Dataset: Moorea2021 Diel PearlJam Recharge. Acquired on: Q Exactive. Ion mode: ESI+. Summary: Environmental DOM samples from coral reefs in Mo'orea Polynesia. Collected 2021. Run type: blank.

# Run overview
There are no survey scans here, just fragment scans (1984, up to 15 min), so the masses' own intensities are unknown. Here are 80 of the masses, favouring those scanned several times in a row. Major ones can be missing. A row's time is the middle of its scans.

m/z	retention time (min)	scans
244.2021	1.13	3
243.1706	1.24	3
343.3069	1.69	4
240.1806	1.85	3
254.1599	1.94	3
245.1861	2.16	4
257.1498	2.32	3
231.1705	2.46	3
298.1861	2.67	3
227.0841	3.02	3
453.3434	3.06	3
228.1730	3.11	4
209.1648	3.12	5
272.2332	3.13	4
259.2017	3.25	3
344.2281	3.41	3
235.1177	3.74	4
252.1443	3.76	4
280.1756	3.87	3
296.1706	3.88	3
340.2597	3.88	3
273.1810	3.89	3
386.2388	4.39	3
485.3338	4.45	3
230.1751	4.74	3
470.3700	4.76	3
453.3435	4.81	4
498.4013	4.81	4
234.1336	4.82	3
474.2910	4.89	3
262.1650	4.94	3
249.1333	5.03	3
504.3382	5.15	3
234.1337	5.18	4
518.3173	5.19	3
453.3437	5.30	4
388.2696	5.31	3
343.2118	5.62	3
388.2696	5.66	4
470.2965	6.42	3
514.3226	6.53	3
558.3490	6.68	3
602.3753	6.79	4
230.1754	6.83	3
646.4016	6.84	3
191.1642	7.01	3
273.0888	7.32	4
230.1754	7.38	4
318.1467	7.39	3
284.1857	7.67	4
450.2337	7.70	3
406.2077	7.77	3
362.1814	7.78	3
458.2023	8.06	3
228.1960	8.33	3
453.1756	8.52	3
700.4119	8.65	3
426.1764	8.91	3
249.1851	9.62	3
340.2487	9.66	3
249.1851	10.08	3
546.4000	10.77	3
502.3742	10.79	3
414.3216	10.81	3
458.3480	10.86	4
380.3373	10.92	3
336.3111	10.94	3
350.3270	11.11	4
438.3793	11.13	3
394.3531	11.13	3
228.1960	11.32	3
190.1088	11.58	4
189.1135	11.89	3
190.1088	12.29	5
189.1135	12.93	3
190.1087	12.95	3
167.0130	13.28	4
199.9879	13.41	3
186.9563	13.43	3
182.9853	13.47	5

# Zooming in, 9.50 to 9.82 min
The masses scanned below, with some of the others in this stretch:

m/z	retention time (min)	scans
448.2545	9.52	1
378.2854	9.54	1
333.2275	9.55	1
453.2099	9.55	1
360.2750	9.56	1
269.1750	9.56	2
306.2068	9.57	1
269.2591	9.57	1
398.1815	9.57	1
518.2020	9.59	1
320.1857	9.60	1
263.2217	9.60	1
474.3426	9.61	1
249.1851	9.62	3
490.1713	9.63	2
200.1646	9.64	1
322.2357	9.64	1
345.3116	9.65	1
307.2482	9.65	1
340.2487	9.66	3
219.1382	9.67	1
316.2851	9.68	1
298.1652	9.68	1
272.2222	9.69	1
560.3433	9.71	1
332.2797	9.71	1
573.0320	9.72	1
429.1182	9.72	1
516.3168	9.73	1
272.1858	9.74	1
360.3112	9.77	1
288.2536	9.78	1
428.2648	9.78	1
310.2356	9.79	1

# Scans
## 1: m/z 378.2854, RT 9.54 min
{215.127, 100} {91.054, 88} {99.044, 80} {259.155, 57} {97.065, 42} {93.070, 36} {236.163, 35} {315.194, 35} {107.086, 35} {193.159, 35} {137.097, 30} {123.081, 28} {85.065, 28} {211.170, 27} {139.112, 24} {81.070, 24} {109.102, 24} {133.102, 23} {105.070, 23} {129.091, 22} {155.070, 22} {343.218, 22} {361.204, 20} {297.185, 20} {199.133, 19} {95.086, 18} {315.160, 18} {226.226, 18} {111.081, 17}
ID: Best ion formula, uncertain: C19H40NO6+. This ion alone may not settle the call.
Peak formulas, by exact mass: m/z 81.070 C6H9+; m/z 85.065 C5H9O+; m/z 91.054 C7H7+; m/z 93.070 C7H9+; m/z 95.086 C7H11+; m/z 97.065 C6H9O+; m/z 99.044 C5H7O2+; m/z 105.070 C8H9+; m/z 107.086 C8H11+; m/z 109.102 C8H13+; m/z 111.081 C7H11O+; m/z 123.081 C8H11O+; m/z 129.091 C7H13O2+; m/z 133.102 C10H13+; m/z 137.097 C9H13O+; m/z 139.112 C9H15O+; m/z 155.070 C8H11O3+; m/z 193.159 C13H21O+; m/z 199.133 C11H19O3+

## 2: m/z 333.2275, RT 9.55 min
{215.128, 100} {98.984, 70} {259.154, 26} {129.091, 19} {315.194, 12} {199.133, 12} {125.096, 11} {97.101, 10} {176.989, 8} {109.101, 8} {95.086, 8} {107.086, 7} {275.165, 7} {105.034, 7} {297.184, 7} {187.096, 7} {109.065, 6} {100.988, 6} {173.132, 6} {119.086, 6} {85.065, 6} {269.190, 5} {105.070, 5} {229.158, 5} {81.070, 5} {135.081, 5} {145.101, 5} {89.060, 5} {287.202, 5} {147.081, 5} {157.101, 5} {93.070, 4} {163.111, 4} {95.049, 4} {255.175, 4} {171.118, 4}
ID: C17H33O6+; most likely C17H32O6 as [M+H]+. No structure assigned.
Peak formulas, by exact mass: m/z 81.070 C6H9+; m/z 85.065 C5H9O+; m/z 89.060 C4H9O2+; m/z 93.070 C7H9+; m/z 95.049 C6H7O+; m/z 95.086 C7H11+; m/z 97.101 C7H13+; m/z 105.034 C7H5O+; m/z 105.070 C8H9+; m/z 107.086 C8H11+; m/z 109.065 C7H9O+; m/z 109.101 C8H13+; m/z 119.086 C9H11+; m/z 125.096 C8H13O+; m/z 129.091 C7H13O2+; m/z 135.081 C9H11O+; m/z 145.101 C11H13+; m/z 147.081 C10H11O+; m/z 157.101 C12H13+; m/z 163.111 C11H15O+; m/z 171.118 C13H15+; m/z 173.132 C13H17+; m/z 187.096 C9H15O4+; m/z 199.133 C11H19O3+; m/z 215.128 C11H19O4+; m/z 229.158 C16H21O+; m/z 259.154 C13H23O5+ (C4H10O lost)

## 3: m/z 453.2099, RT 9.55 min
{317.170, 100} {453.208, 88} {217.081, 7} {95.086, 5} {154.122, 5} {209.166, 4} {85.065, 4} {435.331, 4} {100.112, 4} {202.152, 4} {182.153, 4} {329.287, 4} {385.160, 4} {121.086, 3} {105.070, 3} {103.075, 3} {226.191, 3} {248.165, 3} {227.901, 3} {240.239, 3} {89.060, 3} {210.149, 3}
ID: Composition C21H34NaO9+; not identified further. This ion alone may not settle the call.

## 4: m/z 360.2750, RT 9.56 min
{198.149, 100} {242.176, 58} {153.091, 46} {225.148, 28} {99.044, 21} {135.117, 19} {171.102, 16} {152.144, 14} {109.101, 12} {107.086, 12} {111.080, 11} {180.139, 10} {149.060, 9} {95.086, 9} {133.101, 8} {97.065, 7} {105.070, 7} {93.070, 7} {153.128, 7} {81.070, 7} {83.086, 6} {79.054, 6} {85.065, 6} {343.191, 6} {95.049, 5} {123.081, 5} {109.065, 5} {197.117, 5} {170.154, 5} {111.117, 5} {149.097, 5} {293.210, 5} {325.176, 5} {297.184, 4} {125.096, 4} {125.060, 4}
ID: Best ion formula, uncertain: C19H38NO5+.
Peak formulas, by exact mass: m/z 79.054 C6H7+; m/z 81.070 C6H9+; m/z 83.086 C6H11+; m/z 85.065 C5H9O+; m/z 93.070 C7H9+; m/z 95.049 C6H7O+; m/z 95.086 C7H11+; m/z 97.065 C6H9O+; m/z 99.044 C5H7O2+; m/z 105.070 C8H9+; m/z 107.086 C8H11+; m/z 109.065 C7H9O+; m/z 109.101 C8H13+; m/z 111.080 C7H11O+; m/z 111.117 C8H15+; m/z 123.081 C8H11O+; m/z 125.096 C8H13O+; m/z 133.101 C10H13+; m/z 135.117 C10H15+; m/z 149.060 C9H9O2+; m/z 149.097 C10H13O+; m/z 152.144 C10H18N+; m/z 153.091 C9H13O2+; m/z 153.128 C10H17O+; m/z 170.154 C10H20NO+; m/z 171.102 C9H15O3+; m/z 180.139 C11H18NO+; m/z 197.117 C11H17O3+; m/z 198.149 C11H20NO2+; m/z 242.176 C13H24NO3+

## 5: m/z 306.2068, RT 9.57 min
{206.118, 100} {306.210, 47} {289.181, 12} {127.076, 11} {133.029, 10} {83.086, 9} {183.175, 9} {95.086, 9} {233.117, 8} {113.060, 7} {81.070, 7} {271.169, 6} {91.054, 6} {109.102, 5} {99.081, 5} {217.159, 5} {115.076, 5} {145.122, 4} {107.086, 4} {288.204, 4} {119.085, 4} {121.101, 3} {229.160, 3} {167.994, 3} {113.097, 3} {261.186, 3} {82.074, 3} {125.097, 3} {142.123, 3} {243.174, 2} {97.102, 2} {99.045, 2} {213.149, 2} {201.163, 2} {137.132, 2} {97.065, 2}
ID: Composition C18H28NO3+; not identified further.
Peak formulas, by exact mass: m/z 81.070 C6H9+; m/z 83.086 C6H11+; m/z 91.054 C7H7+; m/z 95.086 C7H11+; m/z 99.081 C6H11O+; m/z 107.086 C8H11+; m/z 109.102 C8H13+; m/z 113.060 C6H9O2+; m/z 115.076 C6H11O2+; m/z 127.076 C7H11O2+; m/z 133.029 C8H5O2+; m/z 145.122 C8H17O2+; m/z 183.175 C12H23O+; m/z 206.118 C12H16NO2+; m/z 217.159 C15H21O+ (C3H7NO2 lost); m/z 233.117 C14H17O3+ (C4H11N lost); m/z 271.169 C18H23O2+ (H2O + NH3 lost); m/z 289.181 C18H25O3+ (NH3 lost); m/z 306.210 C18H28NO3+ (precursor)

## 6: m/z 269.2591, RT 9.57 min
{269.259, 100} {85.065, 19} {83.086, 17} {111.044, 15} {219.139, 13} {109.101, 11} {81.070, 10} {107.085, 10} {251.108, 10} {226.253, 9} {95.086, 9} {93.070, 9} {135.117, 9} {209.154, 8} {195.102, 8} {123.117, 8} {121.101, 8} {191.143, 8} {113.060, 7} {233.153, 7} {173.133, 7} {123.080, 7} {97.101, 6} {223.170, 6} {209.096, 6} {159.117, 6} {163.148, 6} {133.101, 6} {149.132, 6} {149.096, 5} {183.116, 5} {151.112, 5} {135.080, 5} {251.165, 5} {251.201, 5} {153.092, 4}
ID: Mass differences fit HNCO to 226.253. Low-mass fragments fit 123.117 C9H15+, 109.101 C8H13+, 97.101 C7H13+, 95.086 C7H11+, 85.065 C5H9O+, 83.086 C6H11+, 81.070 C6H9+.

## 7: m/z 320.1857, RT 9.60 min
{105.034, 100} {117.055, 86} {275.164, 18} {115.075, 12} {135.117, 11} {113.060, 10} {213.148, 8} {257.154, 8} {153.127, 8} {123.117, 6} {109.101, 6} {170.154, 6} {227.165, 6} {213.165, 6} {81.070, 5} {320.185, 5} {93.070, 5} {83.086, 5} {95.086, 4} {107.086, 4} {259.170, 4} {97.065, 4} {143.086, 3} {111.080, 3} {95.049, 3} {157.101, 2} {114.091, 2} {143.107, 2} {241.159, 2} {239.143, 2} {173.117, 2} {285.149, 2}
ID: Composition C18H26NO4+; not identified further.
Peak formulas, by exact mass: m/z 81.070 C6H9+; m/z 83.086 C6H11+; m/z 93.070 C7H9+; m/z 95.086 C7H11+; m/z 105.034 C7H5O+; m/z 107.086 C8H11+; m/z 109.101 C8H13+; m/z 113.060 C6H9O2+; m/z 115.075 C6H11O2+; m/z 117.055 C5H9O3+; m/z 123.117 C9H15+; m/z 135.117 C10H15+; m/z 153.127 C10H17O+; m/z 170.154 C10H20NO+; m/z 213.148 C12H21O3+; m/z 213.165 C16H21+; m/z 227.165 C13H23O3+ (C5H3NO lost); m/z 257.154 C17H21O2+ (CH5NO2 lost); m/z 275.164 C17H23O3+ (CH3NO lost); m/z 320.185 C18H26NO4+ (precursor)

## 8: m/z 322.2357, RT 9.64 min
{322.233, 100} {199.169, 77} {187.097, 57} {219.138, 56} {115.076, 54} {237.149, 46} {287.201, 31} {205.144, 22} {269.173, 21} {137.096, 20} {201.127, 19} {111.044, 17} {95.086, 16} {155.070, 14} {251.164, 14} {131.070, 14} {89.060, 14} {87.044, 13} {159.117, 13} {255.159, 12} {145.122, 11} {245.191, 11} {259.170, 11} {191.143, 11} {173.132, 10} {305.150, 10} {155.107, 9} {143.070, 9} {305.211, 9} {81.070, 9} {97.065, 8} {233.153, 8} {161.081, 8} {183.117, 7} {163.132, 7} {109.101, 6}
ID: Low-mass fragments fit 173.132 C13H17+, 163.132 C8H19O3+, 155.107 C9H15O2+, 145.122 C8H17O2+, 131.070 C6H11O3+, 115.076 C6H11O2+, 111.044 C6H7O2+, 109.101 C8H13+, 97.065 C6H9O+, 95.086 C7H11+, 89.060 C4H9O2+, 87.044 C4H7O2+, 81.070 C6H9+. Possible markers: 89.060 (polyethylene glycol unit).

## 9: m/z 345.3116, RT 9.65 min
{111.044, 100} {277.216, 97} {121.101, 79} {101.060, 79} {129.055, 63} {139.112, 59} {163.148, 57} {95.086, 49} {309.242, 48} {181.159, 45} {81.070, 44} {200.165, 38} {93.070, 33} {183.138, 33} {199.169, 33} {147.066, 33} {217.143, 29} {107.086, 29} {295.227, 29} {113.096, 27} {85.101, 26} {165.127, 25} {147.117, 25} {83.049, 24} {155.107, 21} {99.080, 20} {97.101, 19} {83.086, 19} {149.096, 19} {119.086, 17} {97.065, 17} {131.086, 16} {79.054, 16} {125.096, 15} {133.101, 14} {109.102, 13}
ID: Low-mass fragments fit 139.112 C9H15O+, 133.101 C10H13+, 131.086 C10H11+, 129.055 C6H9O3+, 121.101 C9H13+, 119.086 C9H11+, 113.096 C7H13O+, 111.044 C6H7O2+, 109.102 C8H13+, 107.086 C8H11+, 101.060 C5H9O2+, 97.101 C7H13+, 97.065 C6H9O+, 95.086 C7H11+, 93.070 C7H9+, 85.101 C6H13+, 83.086 C6H11+, 83.049 C5H7O+, 81.070 C6H9+, 79.054 C6H7+.

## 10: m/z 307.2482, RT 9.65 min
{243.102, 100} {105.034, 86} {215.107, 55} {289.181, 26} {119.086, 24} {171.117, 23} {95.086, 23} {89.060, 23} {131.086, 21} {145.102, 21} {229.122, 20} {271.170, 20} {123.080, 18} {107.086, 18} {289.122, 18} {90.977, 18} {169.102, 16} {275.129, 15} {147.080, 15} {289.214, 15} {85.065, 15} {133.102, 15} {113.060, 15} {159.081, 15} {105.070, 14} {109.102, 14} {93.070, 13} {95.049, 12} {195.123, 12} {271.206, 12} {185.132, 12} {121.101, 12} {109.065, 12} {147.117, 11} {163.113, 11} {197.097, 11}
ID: Composition C16H35O5+; not identified further. This scan alone may not settle the call.

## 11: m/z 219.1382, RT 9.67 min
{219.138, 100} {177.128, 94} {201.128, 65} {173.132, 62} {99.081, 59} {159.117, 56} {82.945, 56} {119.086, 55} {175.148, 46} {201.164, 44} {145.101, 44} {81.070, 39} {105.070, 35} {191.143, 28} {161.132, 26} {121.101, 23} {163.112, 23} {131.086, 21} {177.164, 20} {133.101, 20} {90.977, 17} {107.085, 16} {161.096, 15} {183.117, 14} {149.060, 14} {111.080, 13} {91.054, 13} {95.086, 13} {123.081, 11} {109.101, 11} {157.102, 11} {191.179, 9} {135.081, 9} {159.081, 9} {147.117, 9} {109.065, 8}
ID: Composition C14H19O2+; not identified further.
Peak formulas, by exact mass: m/z 81.070 C6H9+; m/z 91.054 C7H7+; m/z 95.086 C7H11+; m/z 99.081 C6H11O+; m/z 105.070 C8H9+; m/z 107.085 C8H11+; m/z 109.065 C7H9O+; m/z 109.101 C8H13+; m/z 111.080 C7H11O+; m/z 119.086 C9H11+; m/z 121.101 C9H13+ (C5H6O2 lost); m/z 123.081 C8H11O+ (C6H8O lost); m/z 131.086 C10H11+ (C4H8O2 lost); m/z 133.101 C10H13+ (C4H6O2 lost); m/z 135.081 C9H11O+ (C5H8O lost); m/z 145.101 C11H13+ (C3H6O2 lost); m/z 147.117 C11H15+ (C3H4O2 lost); m/z 149.060 C9H9O2+ (C5H10 lost); m/z 157.102 C12H13+ (C2H6O2 lost); m/z 159.081 C11H11O+ (C3H8O lost); m/z 159.117 C12H15+ (C2H4O2 lost); m/z 161.096 C11H13O+ (C3H6O lost); m/z 161.132 C12H17+ (C2H2O2 lost); m/z 163.112 C11H15O+ (C3H4O lost); m/z 173.132 C13H17+ (CH2O2 lost); m/z 175.148 C13H19+ (CO2 lost); m/z 177.128 C12H17O+ (C2H2O lost); m/z 183.117 C14H15+ (2 H2O lost); m/z 191.143 C13H19O+ (CO lost); m/z 201.128 C14H17O+ (H2O lost); m/z 219.138 C14H19O2+ (precursor)

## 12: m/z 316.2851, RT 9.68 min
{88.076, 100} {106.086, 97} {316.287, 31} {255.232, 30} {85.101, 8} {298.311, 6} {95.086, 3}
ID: C18H38NO3+; most likely C18H37NO3 as [M+H]+. No structure assigned. Likely class: Fatty Acyls.
Peak formulas, by exact mass: m/z 85.101 C6H13+; m/z 88.076 C4H10NO+; m/z 106.086 C4H12NO2+; m/z 255.232 C16H31O2+ (C2H7NO lost); m/z 316.287 C18H38NO3+ (precursor)

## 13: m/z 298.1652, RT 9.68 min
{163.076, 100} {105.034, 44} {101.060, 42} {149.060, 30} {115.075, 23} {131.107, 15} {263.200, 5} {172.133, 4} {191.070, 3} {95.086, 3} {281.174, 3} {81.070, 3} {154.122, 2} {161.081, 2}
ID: C15H24NO5+; most likely C15H20O5 as [M+NH4]+. No structure assigned.
Peak formulas, by exact mass: m/z 101.060 C5H9O2+; m/z 105.034 C7H5O+; m/z 115.075 C6H11O2+; m/z 131.107 C7H15O2+; m/z 149.060 C9H9O2+; m/z 163.076 C10H11O2+

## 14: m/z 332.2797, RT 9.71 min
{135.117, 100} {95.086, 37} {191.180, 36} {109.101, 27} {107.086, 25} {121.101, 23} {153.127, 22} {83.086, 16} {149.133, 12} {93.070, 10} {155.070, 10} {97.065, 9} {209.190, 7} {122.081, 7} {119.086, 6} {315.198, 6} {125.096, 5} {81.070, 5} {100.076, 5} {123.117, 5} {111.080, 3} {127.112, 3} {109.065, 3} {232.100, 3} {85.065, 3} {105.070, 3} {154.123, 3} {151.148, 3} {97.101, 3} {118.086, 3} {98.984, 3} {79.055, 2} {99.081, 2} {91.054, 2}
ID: C18H38NO4+; most likely C18H34O4 as [M+NH4]+. No structure assigned.
Peak formulas, by exact mass: m/z 81.070 C6H9+; m/z 83.086 C6H11+; m/z 93.070 C7H9+; m/z 95.086 C7H11+; m/z 97.065 C6H9O+; m/z 107.086 C8H11+; m/z 109.101 C8H13+; m/z 119.086 C9H11+; m/z 121.101 C9H13+; m/z 123.117 C9H15+; m/z 125.096 C8H13O+; m/z 135.117 C10H15+; m/z 149.133 C11H17+; m/z 153.127 C10H17O+; m/z 155.070 C8H11O3+
Possible structures for C18H34O4 [M+NH4]+ (probability): CC(C)CC(C)(C#CC(C)(CC(C)C)OCCO)OCCO 0.29; none of these 0.71

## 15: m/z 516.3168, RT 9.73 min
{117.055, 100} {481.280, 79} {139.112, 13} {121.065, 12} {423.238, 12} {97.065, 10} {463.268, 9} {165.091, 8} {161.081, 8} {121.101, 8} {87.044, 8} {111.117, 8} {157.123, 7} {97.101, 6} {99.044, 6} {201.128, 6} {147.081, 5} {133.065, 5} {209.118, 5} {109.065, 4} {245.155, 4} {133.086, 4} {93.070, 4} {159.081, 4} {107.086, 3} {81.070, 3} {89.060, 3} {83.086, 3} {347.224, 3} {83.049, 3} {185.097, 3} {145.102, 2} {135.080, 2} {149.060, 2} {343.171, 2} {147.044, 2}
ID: C26H46NO9+; most likely C26H42O9 as [M+NH4]+. No structure assigned.
Peak formulas, by exact mass: m/z 87.044 C4H7O2+; m/z 97.065 C6H9O+; m/z 97.101 C7H13+; m/z 99.044 C5H7O2+; m/z 109.065 C7H9O+; m/z 111.117 C8H15+; m/z 117.055 C5H9O3+; m/z 121.065 C8H9O+; m/z 121.101 C9H13+; m/z 133.065 C9H9O+; m/z 139.112 C9H15O+; m/z 147.081 C10H11O+; m/z 157.123 C9H17O2+; m/z 161.081 C7H13O4+; m/z 165.091 C10H13O2+; m/z 201.128 C14H17O+; m/z 209.118 C12H17O3+; m/z 423.238 C23H35O7+; m/z 463.268 C26H39O7+ (2 H2O + NH3 lost); m/z 481.280 C26H41O8+ (H2O + NH3 lost)

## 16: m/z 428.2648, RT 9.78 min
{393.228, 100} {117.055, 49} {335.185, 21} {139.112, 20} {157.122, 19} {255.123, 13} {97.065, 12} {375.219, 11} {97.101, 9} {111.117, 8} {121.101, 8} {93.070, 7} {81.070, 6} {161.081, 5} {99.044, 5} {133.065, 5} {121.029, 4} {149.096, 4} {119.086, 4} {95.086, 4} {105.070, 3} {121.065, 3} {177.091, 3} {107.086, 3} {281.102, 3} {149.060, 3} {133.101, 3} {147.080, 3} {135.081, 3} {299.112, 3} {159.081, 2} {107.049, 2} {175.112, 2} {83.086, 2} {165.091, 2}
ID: C22H38NO7+; most likely C22H34O7 as [M+NH4]+. No structure assigned.
Peak formulas, by exact mass: m/z 81.070 C6H9+; m/z 93.070 C7H9+; m/z 97.065 C6H9O+; m/z 97.101 C7H13+; m/z 99.044 C5H7O2+; m/z 111.117 C8H15+; m/z 117.055 C5H9O3+; m/z 121.101 C9H13+; m/z 133.065 C9H9O+; m/z 139.112 C9H15O+; m/z 157.122 C9H17O2+; m/z 161.081 C7H13O4+; m/z 255.123 C13H19O5+; m/z 335.185 C19H27O5+; m/z 375.219 C22H31O5+ (2 H2O + NH3 lost); m/z 393.228 C22H33O6+ (H2O + NH3 lost)

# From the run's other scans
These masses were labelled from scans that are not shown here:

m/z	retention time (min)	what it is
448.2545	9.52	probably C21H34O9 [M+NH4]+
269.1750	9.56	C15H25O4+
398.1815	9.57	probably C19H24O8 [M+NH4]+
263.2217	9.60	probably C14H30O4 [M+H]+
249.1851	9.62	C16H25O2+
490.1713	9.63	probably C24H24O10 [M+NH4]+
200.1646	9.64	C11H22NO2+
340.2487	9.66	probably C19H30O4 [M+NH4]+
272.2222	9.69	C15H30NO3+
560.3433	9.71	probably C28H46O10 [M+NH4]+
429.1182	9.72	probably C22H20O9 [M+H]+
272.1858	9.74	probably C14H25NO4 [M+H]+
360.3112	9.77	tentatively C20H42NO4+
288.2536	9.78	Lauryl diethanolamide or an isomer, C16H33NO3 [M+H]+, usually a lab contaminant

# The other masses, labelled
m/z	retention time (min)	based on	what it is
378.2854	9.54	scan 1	tentatively C19H40NO6+
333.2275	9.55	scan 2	probably C17H32O6 [M+H]+
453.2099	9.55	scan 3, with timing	probably [M+Na]+ of the molecule that gives 448.2545 (C21H34O9)
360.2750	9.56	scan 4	tentatively C19H38NO5+
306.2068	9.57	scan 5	C18H28NO3+
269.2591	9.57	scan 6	not assigned
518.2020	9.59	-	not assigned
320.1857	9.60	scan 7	C18H26NO4+
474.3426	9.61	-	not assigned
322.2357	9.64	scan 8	not assigned
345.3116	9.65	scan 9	not assigned
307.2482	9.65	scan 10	probably C16H35O5+
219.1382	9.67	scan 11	C14H19O2+
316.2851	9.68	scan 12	probably C18H37NO3 [M+H]+
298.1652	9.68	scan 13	probably C15H20O5 [M+NH4]+
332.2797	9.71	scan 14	probably C18H34O4 [M+NH4]+
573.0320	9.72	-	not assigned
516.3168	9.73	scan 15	probably C26H42O9 [M+NH4]+
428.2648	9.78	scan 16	probably C22H34O7 [M+NH4]+
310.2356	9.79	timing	probably [M+Na]+ of the molecule that gives 288.2536 (Lauryl diethanolamide or an isomer), usually a lab contaminant

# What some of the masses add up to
- At 9.52 min, 2 masses probably come from one molecule, C21H34O9: 448.2545 [M+NH4]+ and 453.2099 [M+Na]+.
- At 9.78 min, 2 masses probably come from one molecule, Lauryl diethanolamide or an isomer (C16H33NO3), usually a lab contaminant: 288.2536 [M+H]+ and 310.2356 [M+Na]+.